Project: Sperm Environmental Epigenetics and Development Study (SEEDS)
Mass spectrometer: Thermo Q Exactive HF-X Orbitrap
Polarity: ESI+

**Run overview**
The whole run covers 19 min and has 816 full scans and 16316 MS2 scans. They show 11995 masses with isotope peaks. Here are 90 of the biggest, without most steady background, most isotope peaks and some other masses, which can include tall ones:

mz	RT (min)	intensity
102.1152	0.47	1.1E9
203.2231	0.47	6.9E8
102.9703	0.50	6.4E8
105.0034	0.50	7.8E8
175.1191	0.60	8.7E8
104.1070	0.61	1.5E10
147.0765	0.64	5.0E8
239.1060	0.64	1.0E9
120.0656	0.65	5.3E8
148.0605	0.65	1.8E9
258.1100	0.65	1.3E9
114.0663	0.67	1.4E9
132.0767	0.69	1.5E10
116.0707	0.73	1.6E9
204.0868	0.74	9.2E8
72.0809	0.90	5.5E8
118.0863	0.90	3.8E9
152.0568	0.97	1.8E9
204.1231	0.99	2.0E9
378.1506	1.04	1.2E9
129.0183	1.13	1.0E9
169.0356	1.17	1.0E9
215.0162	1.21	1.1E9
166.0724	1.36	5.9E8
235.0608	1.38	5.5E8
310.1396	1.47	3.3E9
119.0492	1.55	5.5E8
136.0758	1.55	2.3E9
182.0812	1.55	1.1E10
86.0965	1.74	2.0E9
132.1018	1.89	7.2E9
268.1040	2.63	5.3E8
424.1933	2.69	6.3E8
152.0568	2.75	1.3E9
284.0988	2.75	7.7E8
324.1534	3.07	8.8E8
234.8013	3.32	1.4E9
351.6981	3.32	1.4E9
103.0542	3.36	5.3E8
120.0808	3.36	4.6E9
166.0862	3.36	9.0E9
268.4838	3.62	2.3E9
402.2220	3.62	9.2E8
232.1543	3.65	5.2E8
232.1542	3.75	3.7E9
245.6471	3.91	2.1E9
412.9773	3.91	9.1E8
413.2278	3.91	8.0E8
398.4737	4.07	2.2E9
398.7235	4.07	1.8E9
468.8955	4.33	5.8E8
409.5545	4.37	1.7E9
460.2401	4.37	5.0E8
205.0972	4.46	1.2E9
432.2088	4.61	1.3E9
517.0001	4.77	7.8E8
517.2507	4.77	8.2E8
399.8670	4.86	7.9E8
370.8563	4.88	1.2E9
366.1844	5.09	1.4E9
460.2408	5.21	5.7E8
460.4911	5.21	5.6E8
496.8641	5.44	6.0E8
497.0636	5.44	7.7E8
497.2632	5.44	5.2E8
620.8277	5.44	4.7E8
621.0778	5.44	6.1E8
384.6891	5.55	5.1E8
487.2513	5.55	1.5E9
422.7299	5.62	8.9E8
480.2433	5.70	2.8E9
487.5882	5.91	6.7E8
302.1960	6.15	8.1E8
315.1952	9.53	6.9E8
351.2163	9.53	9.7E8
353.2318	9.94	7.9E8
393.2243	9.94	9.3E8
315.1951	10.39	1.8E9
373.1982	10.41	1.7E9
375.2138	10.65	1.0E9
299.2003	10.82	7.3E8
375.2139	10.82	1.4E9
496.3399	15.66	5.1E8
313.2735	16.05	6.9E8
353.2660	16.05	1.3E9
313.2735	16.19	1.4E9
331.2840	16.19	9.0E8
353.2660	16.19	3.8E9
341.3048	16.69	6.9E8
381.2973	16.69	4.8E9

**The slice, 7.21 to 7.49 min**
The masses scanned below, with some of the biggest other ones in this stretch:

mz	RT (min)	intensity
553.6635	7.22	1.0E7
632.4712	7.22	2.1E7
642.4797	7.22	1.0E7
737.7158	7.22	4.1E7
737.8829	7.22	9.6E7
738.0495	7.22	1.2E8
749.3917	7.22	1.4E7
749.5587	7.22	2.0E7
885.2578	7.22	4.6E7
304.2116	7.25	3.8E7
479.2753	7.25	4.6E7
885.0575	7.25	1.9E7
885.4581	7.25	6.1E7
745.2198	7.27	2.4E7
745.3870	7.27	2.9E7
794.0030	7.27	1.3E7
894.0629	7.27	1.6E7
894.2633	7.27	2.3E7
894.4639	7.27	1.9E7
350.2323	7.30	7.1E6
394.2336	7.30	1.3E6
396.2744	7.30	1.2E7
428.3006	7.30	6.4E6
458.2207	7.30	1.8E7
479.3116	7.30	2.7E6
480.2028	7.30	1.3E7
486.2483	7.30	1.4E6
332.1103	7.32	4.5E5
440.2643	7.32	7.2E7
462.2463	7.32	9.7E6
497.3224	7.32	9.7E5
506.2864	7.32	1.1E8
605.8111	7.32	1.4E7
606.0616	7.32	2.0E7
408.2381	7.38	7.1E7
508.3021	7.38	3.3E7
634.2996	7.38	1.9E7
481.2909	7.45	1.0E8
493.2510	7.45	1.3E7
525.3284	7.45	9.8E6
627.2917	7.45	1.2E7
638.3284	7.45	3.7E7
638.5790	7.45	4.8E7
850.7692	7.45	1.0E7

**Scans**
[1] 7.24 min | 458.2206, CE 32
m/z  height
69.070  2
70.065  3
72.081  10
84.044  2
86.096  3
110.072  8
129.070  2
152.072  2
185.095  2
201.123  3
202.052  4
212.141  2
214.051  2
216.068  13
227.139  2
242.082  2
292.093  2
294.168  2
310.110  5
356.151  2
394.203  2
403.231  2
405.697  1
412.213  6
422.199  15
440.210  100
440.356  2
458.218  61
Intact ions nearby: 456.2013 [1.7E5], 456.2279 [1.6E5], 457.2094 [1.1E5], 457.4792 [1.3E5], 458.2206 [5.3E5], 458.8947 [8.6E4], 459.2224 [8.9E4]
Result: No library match. No confident formula. Precursor loses H2O to 440.210, 2 H2O to 422.199. Low-mass fragments fit 72.081 C4H10N+.

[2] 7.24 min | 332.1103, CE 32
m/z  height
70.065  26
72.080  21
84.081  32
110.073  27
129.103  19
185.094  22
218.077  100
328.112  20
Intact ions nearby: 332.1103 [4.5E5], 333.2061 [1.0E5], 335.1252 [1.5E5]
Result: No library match. No confident formula. Low-mass fragments fit 129.103 C6H13N2O+, 84.081 C5H10N+, 70.065 C4H8N+.

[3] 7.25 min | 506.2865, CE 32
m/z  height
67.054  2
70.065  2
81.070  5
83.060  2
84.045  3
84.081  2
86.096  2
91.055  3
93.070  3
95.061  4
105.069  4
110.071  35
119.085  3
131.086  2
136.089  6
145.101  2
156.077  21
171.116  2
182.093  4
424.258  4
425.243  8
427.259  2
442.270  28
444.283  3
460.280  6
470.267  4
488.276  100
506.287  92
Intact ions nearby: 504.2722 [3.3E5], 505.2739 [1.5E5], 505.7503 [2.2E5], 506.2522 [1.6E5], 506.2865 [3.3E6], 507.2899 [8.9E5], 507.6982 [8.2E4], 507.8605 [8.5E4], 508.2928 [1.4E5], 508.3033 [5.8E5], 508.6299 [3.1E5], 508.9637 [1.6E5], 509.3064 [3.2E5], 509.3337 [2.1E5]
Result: Likely formula C26H39N3O7 ([M+H]+, ion C26H40N3O7+).
Assigned peaks:
m/z 81.070 C6H9+
m/z 110.071 C5H8N3+
m/z 156.077 C6H10N3O2+
m/z 424.258 C25H34N3O3+
m/z 425.243 C25H33N2O4+
m/z 442.270 C25H36N3O4+ (CH2O2 + H2O lost)
m/z 460.280 C25H38N3O5+ (CH2O2 lost)
m/z 488.276 C26H38N3O6+ (H2O lost)
m/z 506.287 precursor

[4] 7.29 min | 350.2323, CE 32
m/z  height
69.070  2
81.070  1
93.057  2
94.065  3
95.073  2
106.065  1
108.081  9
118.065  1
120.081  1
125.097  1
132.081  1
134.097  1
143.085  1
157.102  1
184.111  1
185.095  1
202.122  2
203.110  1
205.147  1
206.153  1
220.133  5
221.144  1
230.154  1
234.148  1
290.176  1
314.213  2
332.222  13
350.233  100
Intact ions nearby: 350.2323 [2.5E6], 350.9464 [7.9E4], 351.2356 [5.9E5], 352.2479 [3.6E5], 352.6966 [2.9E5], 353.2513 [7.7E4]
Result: Ion formula C20H32NO4+; adduct and structure open.
Assigned peaks:
m/z 69.070 C5H9+
m/z 81.070 C6H9+
m/z 93.057 C6H7N+•
m/z 94.065 C6H8N+
m/z 106.065 C7H8N+
m/z 108.081 C7H10N+
m/z 118.065 C8H8N+
m/z 120.081 C8H10N+
m/z 125.097 C8H13O+
m/z 132.081 C9H10N+
m/z 134.097 C9H12N+
m/z 143.085 C11H11+
m/z 157.102 C12H13+ (C8H19NO4 lost)
m/z 184.111 C13H14N+
m/z 202.122 C13H16NO+ (C7H16O3 lost)
m/z 220.133 C13H18NO2+ (C7H14O2 lost)
m/z 230.154 C15H20NO+ (C5H12O3 lost)
m/z 234.148 C14H20NO2+ (C6H12O2 lost)
m/z 290.176 C17H24NO3+ (C3H8O lost)
m/z 314.213 C20H28NO2+ (2 H2O lost)
m/z 332.222 C20H30NO3+ (H2O lost)
m/z 350.233 precursor

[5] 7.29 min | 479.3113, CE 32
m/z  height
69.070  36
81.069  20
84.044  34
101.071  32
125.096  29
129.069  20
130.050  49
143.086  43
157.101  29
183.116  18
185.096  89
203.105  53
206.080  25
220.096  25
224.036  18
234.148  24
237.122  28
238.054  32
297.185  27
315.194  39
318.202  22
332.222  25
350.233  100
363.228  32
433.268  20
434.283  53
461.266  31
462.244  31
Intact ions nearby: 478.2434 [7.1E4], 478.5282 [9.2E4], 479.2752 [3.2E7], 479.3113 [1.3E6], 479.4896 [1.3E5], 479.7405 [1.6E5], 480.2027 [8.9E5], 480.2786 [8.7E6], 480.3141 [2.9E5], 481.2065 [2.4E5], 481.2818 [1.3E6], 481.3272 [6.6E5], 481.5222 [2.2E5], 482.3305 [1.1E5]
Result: Ion formula C26H43N2O6+; adduct and structure open. A better scan would help confirm this. The spectrum may be mixed.
Assigned peaks:
m/z 69.070 C5H9+
m/z 81.069 C6H9+
m/z 84.044 C4H6NO+
m/z 101.071 C4H9N2O+
m/z 125.096 C8H13O+
m/z 129.069 C10H9+
m/z 130.050 C5H8NO3+
m/z 143.086 C11H11+
m/z 157.101 C12H13+
m/z 185.096 C13H13O+
m/z 234.148 C14H20NO2+
m/z 332.222 C20H30NO3+ (C6H13NO3 lost)
m/z 350.233 C20H32NO4+ (C6H11NO2 lost)
m/z 363.228 C20H31N2O4+ (C6H12O2 lost)

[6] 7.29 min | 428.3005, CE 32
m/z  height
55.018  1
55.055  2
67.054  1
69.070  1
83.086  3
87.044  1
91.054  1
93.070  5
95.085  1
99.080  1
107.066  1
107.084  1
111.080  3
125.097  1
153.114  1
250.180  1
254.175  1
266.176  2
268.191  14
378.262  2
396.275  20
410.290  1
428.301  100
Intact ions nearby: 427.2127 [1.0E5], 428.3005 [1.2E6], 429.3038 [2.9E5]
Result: Likely formula C23H41NO6 ([M+H]+, ion C23H42NO6+). Class: Organooxygen compounds.
Ranked candidates for C23H41NO6 [M+H]+:
6% CCC1OC(=O)C(C)C(=O)C(C)C(C)C(C)(OC)CC(C)C(=N)C(C)C(O)C1(C)O
4% CCC1OC(=O)C(C)C(=O)C(C)CC(C)(OC)CC(C)C(=NC)C(C)C(O)C1(C)O
90% not listed
Assigned peaks:
m/z 55.055 C4H7+
m/z 83.086 C6H11+
m/z 91.054 C7H7+
m/z 93.070 C7H9+
m/z 111.080 C7H11O+
m/z 250.180 C15H24NO2+ (C8H18O4 lost)
m/z 254.175 C14H24NO3+ (C9H18O3 lost)
m/z 266.176 C15H24NO3+ (C8H18O3 lost)
m/z 268.191 C15H26NO3+ (C8H16O3 lost)
m/z 396.275 C22H38NO5+ (CH4O lost)
m/z 428.301 precursor

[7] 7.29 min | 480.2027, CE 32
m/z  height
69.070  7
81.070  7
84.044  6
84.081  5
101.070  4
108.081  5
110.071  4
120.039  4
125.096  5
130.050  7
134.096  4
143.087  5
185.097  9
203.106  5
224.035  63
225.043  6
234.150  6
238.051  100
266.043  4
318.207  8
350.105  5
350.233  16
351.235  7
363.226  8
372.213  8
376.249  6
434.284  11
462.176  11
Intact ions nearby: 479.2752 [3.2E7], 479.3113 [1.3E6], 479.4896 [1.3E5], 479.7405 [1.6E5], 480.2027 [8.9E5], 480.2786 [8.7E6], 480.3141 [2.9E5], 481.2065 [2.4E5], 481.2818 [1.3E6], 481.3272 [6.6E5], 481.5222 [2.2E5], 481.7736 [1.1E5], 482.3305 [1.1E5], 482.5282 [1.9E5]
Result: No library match. Tentative formulas, best first: C22H35NNaO7S+ 0.37. Low-mass fragments fit 130.050 C5H8NO3+, 84.081 C5H10N+, 84.044 C4H6NO+, 81.070 C6H9+, 69.070 C5H9+. The spectrum may be mixed.

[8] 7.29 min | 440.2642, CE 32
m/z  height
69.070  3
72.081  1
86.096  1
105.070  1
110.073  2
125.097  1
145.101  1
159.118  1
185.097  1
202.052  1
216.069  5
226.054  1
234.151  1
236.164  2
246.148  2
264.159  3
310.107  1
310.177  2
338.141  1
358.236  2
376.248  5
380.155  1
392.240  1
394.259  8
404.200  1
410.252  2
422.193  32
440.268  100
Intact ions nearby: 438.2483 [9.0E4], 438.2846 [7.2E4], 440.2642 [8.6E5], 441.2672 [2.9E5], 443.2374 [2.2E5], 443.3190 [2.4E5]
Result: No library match. No confident formula. Precursor loses CH2O2 to 394.259, CH2O2 + H2O to 376.248. Low-mass fragments fit 69.070 C5H9+.

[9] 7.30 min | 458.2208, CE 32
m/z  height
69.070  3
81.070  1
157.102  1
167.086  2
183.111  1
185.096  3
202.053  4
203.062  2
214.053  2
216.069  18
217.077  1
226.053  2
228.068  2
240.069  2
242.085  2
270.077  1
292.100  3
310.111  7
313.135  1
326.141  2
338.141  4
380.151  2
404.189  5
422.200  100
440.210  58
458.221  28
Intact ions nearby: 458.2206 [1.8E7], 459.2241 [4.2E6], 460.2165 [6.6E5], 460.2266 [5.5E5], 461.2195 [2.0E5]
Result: Ion formula probably C22H36NO7S+.
Assigned peaks:
m/z 202.053 C8H12NO3S+
m/z 216.069 C9H14NO3S+
m/z 310.111 C15H20NO4S+ (C7H16O3 lost)
m/z 404.189 C22H30NO4S+ (3 H2O lost)
m/z 422.200 C22H32NO5S+ (2 H2O lost)
m/z 440.210 C22H34NO6S+ (H2O lost)
m/z 458.221 precursor

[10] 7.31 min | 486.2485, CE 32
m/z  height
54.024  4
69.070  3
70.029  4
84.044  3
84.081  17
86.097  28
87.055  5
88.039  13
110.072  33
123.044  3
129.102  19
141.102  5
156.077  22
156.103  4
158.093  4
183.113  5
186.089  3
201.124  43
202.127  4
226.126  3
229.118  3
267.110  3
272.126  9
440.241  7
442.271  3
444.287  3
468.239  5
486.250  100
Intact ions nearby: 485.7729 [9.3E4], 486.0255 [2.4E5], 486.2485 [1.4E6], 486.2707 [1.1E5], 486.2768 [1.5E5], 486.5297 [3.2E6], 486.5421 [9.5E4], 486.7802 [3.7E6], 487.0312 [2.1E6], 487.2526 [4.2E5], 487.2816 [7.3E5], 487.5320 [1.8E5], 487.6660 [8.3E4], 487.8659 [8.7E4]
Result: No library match. No confident formula. Low-mass fragments fit 158.093 C6H12N3O2+, 156.103 C8H14NO2+, 156.077 C6H10N3O2+, 141.102 C7H13N2O+, 129.102 C6H13N2O+, 123.044 C7H7O2+, 110.072 C5H8N3+, 88.039 C3H6NO2+, 87.055 C3H7N2O+, 86.097 C5H12N+, 84.081 C5H10N+, 84.044 C4H6NO+, 70.029 C3H4NO+, 69.070 C5H9+. The spectrum may be mixed.

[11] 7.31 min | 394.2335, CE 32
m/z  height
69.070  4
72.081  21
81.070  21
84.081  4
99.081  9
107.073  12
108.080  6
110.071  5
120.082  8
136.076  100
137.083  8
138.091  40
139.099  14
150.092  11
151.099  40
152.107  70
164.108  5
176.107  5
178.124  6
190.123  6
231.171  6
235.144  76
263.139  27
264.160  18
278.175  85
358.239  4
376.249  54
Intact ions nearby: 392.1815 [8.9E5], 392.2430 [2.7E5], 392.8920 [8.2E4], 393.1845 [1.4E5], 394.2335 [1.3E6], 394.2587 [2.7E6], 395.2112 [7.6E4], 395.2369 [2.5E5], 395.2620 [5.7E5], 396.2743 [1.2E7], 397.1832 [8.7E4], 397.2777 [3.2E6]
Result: Ion formula probably C20H32N3O5+. The call may need more than this one scan. The spectrum may be mixed.
Ranked candidates for C20H31N3O5 [M+H]+:
26% Leu-Val-Tyr, CC(C)CC(N)C(=O)NC(C(=O)NC(Cc1ccc(O)cc1)C(=O)O)C(C)C
8% Ile-Val-Tyr, CCC(C)C(N)C(=O)NC(C(=O)NC(Cc1ccc(O)cc1)C(=O)O)C(C)C
66% not listed
Assigned peaks:
m/z 69.070 C5H9+
m/z 72.081 C4H10N+
m/z 81.070 C6H9+
m/z 84.081 C5H10N+
m/z 99.081 C6H11O+
m/z 107.073 C7H9N+•
m/z 108.080 C7H10N+
m/z 110.071 C5H8N3+
m/z 120.082 C8H10N+
m/z 136.076 C8H10NO+
m/z 138.091 C8H12NO+
m/z 150.092 C9H12NO+
m/z 151.099 C9H13NO+•
m/z 152.107 C9H14NO+
m/z 176.107 C11H14NO+
m/z 178.124 C11H16NO+
m/z 190.123 C12H16NO+
m/z 231.171 C11H23N2O3+ (C9H9NO2 lost)
m/z 235.144 C13H19N2O2+ (C7H13NO3 lost)
m/z 263.139 C14H19N2O3+ (C6H13NO2 lost)
m/z 264.160 C15H22NO3+ (C5H10N2O2 lost)
m/z 278.175 C16H24NO3+ (C4H8N2O2 lost)

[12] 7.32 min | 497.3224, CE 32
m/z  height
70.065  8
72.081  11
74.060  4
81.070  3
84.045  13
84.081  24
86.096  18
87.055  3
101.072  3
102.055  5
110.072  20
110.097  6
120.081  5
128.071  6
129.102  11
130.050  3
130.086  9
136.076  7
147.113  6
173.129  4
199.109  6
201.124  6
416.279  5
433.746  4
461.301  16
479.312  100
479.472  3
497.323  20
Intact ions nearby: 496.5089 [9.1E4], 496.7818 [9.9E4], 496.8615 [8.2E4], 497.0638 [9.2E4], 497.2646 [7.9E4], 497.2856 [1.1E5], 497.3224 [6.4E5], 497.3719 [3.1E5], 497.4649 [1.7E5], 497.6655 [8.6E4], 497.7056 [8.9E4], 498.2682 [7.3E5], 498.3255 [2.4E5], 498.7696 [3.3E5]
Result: Ion formula probably C26H45N2O7+. A better scan would help confirm this. The spectrum may be mixed.
Assigned peaks:
m/z 70.065 C4H8N+
m/z 72.081 C4H10N+
m/z 84.045 C4H6NO+
m/z 84.081 C5H10N+
m/z 86.096 C5H12N+
m/z 102.055 C4H8NO2+
m/z 110.097 C7H12N+
m/z 120.081 C8H10N+
m/z 128.071 C6H10NO2+
m/z 129.102 C6H13N2O+
m/z 130.086 C6H12NO2+
m/z 136.076 C8H10NO+
m/z 147.113 C6H15N2O2+
m/z 173.129 C8H17N2O2+
m/z 199.109 C9H15N2O3+
m/z 201.124 C9H17N2O3+
m/z 416.279 C25H38NO4+
m/z 461.301 C26H41N2O5+ (2 H2O lost)
m/z 479.312 C26H43N2O6+ (H2O lost)
m/z 497.323 precursor

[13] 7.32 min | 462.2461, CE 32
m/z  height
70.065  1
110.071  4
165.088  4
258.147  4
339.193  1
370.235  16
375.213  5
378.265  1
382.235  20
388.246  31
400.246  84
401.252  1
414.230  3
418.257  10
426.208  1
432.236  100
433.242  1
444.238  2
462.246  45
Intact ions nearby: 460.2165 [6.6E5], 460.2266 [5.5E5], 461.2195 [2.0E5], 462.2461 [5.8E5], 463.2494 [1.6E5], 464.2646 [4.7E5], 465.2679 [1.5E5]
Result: Ion formula probably C23H37NNaO7+. Another ion of the same compound would help confirm this.
Assigned peaks:
m/z 370.235 C21H33NNaO3+ (C2H4O4 lost)
m/z 382.235 C22H33NNaO3+ (CH4O4 lost)
m/z 388.246 C21H35NNaO4+ (C2H2O3 lost)
m/z 400.246 C22H35NNaO4+ (CH2O3 lost)
m/z 418.257 C22H37NNaO5+ (CO2 lost)
m/z 432.236 C22H35NNaO6+ (CH2O lost)
m/z 462.246 precursor

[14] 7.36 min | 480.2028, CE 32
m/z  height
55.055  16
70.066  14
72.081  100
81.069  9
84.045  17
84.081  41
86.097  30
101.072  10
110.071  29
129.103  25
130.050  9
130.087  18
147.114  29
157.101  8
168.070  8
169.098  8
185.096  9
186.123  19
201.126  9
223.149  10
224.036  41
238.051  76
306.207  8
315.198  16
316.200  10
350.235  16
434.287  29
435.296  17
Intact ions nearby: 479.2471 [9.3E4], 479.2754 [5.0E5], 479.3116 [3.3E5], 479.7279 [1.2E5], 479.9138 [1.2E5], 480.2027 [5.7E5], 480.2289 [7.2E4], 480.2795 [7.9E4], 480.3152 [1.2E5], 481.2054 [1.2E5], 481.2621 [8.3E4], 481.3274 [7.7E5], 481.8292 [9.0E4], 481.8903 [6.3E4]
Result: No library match. No confident formula. Low-mass fragments fit 157.101 C12H13+, 130.087 C6H12NO2+, 130.050 C5H8NO3+, 129.103 C6H13N2O+, 110.071 C5H8N3+, 86.097 C5H12N+, 84.081 C5H10N+, 84.045 C4H6NO+, 72.081 C4H10N+, 70.066 C4H8N+, 55.055 C4H7+.

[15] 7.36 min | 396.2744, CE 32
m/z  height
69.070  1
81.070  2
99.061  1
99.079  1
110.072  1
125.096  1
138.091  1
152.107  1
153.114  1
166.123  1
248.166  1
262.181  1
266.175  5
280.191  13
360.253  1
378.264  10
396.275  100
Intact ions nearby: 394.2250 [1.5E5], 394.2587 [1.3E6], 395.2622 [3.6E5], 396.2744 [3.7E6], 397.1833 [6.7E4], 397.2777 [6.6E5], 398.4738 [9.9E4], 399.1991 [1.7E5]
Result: Appears at about the same time as scan 6, which has this ion among its fragments, so it may be a piece broken off in the ion source. Without that clue: Ion formula probably C22H38NO5+.
Assigned peaks:
m/z 69.070 C5H9+
m/z 81.070 C6H9+
m/z 152.107 C9H14NO+
m/z 166.123 C10H16NO+
m/z 262.181 C16H24NO2+ (C6H14O3 lost)
m/z 266.175 C15H24NO3+ (C7H14O2 lost)
m/z 280.191 C16H26NO3+ (C6H12O2 lost)
m/z 360.253 C22H34NO3+ (2 H2O lost)
m/z 378.264 C22H36NO4+ (H2O lost)
m/z 396.275 precursor

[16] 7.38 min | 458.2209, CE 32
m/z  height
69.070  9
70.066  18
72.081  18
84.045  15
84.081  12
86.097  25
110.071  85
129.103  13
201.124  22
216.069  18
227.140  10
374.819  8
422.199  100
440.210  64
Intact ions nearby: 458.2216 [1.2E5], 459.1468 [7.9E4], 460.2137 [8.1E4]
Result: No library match. No confident formula. Precursor loses H2O to 440.210. Low-mass fragments fit 129.103 C6H13N2O+, 110.071 C5H8N3+, 86.097 C5H12N+, 84.081 C5H10N+, 84.045 C4H6NO+, 72.081 C4H10N+, 70.066 C4H8N+, 69.070 C5H9+.

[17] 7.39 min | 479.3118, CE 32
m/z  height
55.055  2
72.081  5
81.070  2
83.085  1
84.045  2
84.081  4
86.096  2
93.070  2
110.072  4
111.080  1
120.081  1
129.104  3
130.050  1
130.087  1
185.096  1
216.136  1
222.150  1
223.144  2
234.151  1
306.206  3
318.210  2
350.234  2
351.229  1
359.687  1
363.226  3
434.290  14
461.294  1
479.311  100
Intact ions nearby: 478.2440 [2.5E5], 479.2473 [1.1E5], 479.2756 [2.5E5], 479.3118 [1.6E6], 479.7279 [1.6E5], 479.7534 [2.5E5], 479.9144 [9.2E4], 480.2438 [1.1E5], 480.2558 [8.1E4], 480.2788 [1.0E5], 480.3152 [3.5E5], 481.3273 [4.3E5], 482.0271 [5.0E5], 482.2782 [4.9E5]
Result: Ion formula C26H43N2O6+; adduct and structure open. A better scan would help confirm this.
Assigned peaks:
m/z 55.055 C4H7+
m/z 72.081 C4H10N+
m/z 81.070 C6H9+
m/z 83.085 C6H11+
m/z 84.045 C4H6NO+
m/z 84.081 C5H10N+
m/z 86.096 C5H12N+
m/z 93.070 C7H9+
m/z 111.080 C7H11O+
m/z 120.081 C8H10N+
m/z 130.050 C5H8NO3+
m/z 130.087 C6H12NO2+
m/z 185.096 C13H13O+
m/z 222.150 C13H20NO2+
m/z 223.144 C12H19N2O2+
m/z 306.206 C18H28NO3+ (C8H15NO3 lost)
m/z 350.234 C20H32NO4+ (C6H11NO2 lost)
m/z 351.229 C19H31N2O4+ (C7H12O2 lost)
m/z 434.290 C25H40NO5+ (CH3NO lost)
m/z 479.311 precursor

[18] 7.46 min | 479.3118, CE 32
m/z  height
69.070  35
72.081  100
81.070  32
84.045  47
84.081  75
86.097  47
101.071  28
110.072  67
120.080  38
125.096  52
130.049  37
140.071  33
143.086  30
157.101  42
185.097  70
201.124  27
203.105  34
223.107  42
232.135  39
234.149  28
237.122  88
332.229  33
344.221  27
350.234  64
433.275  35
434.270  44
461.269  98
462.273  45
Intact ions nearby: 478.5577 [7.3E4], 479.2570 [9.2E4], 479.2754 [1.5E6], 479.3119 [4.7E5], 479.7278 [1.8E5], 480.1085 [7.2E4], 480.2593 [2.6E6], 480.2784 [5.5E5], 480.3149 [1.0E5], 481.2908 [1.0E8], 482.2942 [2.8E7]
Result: Ion formula C26H43N2O6+; adduct and structure open. A better scan would help confirm this. The spectrum may be mixed.
Assigned peaks:
m/z 69.070 C5H9+
m/z 72.081 C4H10N+
m/z 81.070 C6H9+
m/z 84.045 C4H6NO+
m/z 84.081 C5H10N+
m/z 86.097 C5H12N+
m/z 101.071 C4H9N2O+
m/z 125.096 C8H13O+
m/z 130.049 C5H8NO3+
m/z 140.071 C7H10NO2+
m/z 143.086 C11H11+
m/z 157.101 C12H13+
m/z 185.097 C13H13O+
m/z 201.124 C9H17N2O3+
m/z 234.149 C14H20NO2+
m/z 350.234 C20H32NO4+ (C6H11NO2 lost)

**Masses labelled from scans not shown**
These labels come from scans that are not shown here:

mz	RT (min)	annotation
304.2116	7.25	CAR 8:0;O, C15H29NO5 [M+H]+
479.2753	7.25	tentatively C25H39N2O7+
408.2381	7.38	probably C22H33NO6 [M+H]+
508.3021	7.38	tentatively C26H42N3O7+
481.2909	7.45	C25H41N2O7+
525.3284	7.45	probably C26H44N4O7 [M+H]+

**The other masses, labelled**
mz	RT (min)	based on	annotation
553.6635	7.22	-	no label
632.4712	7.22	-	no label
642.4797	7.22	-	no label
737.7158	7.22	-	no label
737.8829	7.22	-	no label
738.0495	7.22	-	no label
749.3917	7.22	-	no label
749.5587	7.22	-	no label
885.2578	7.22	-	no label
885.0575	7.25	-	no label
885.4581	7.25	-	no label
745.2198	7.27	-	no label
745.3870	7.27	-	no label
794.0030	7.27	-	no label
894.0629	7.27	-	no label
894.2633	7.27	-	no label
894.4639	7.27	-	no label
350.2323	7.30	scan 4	C20H32NO4+
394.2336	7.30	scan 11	tentatively C20H32N3O5+ (the spectrum may be mixed)
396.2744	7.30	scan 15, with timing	C22H38NO5+, probably an in-source fragment of the molecule that gives 428.3006 (C23H41NO6)
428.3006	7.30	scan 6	probably C23H41NO6 [M+H]+
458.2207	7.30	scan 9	tentatively C22H36NO7S+
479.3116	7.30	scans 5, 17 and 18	probably C26H43N2O6+ (the spectrum may be mixed)
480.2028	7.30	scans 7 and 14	no label
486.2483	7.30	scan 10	no label
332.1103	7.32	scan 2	no label
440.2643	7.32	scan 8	no label
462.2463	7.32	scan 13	tentatively C23H37NNaO7+
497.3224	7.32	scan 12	tentatively C26H45N2O7+ (the spectrum may be mixed)
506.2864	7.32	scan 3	probably C26H39N3O7 [M+H]+
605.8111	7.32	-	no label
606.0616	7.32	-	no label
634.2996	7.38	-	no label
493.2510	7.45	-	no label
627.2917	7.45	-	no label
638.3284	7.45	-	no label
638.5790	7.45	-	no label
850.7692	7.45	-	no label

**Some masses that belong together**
- At 7.30 min, 2 masses probably come from one molecule, C23H41NO6: 428.3006 [M+H]+ and 396.2744 fragment.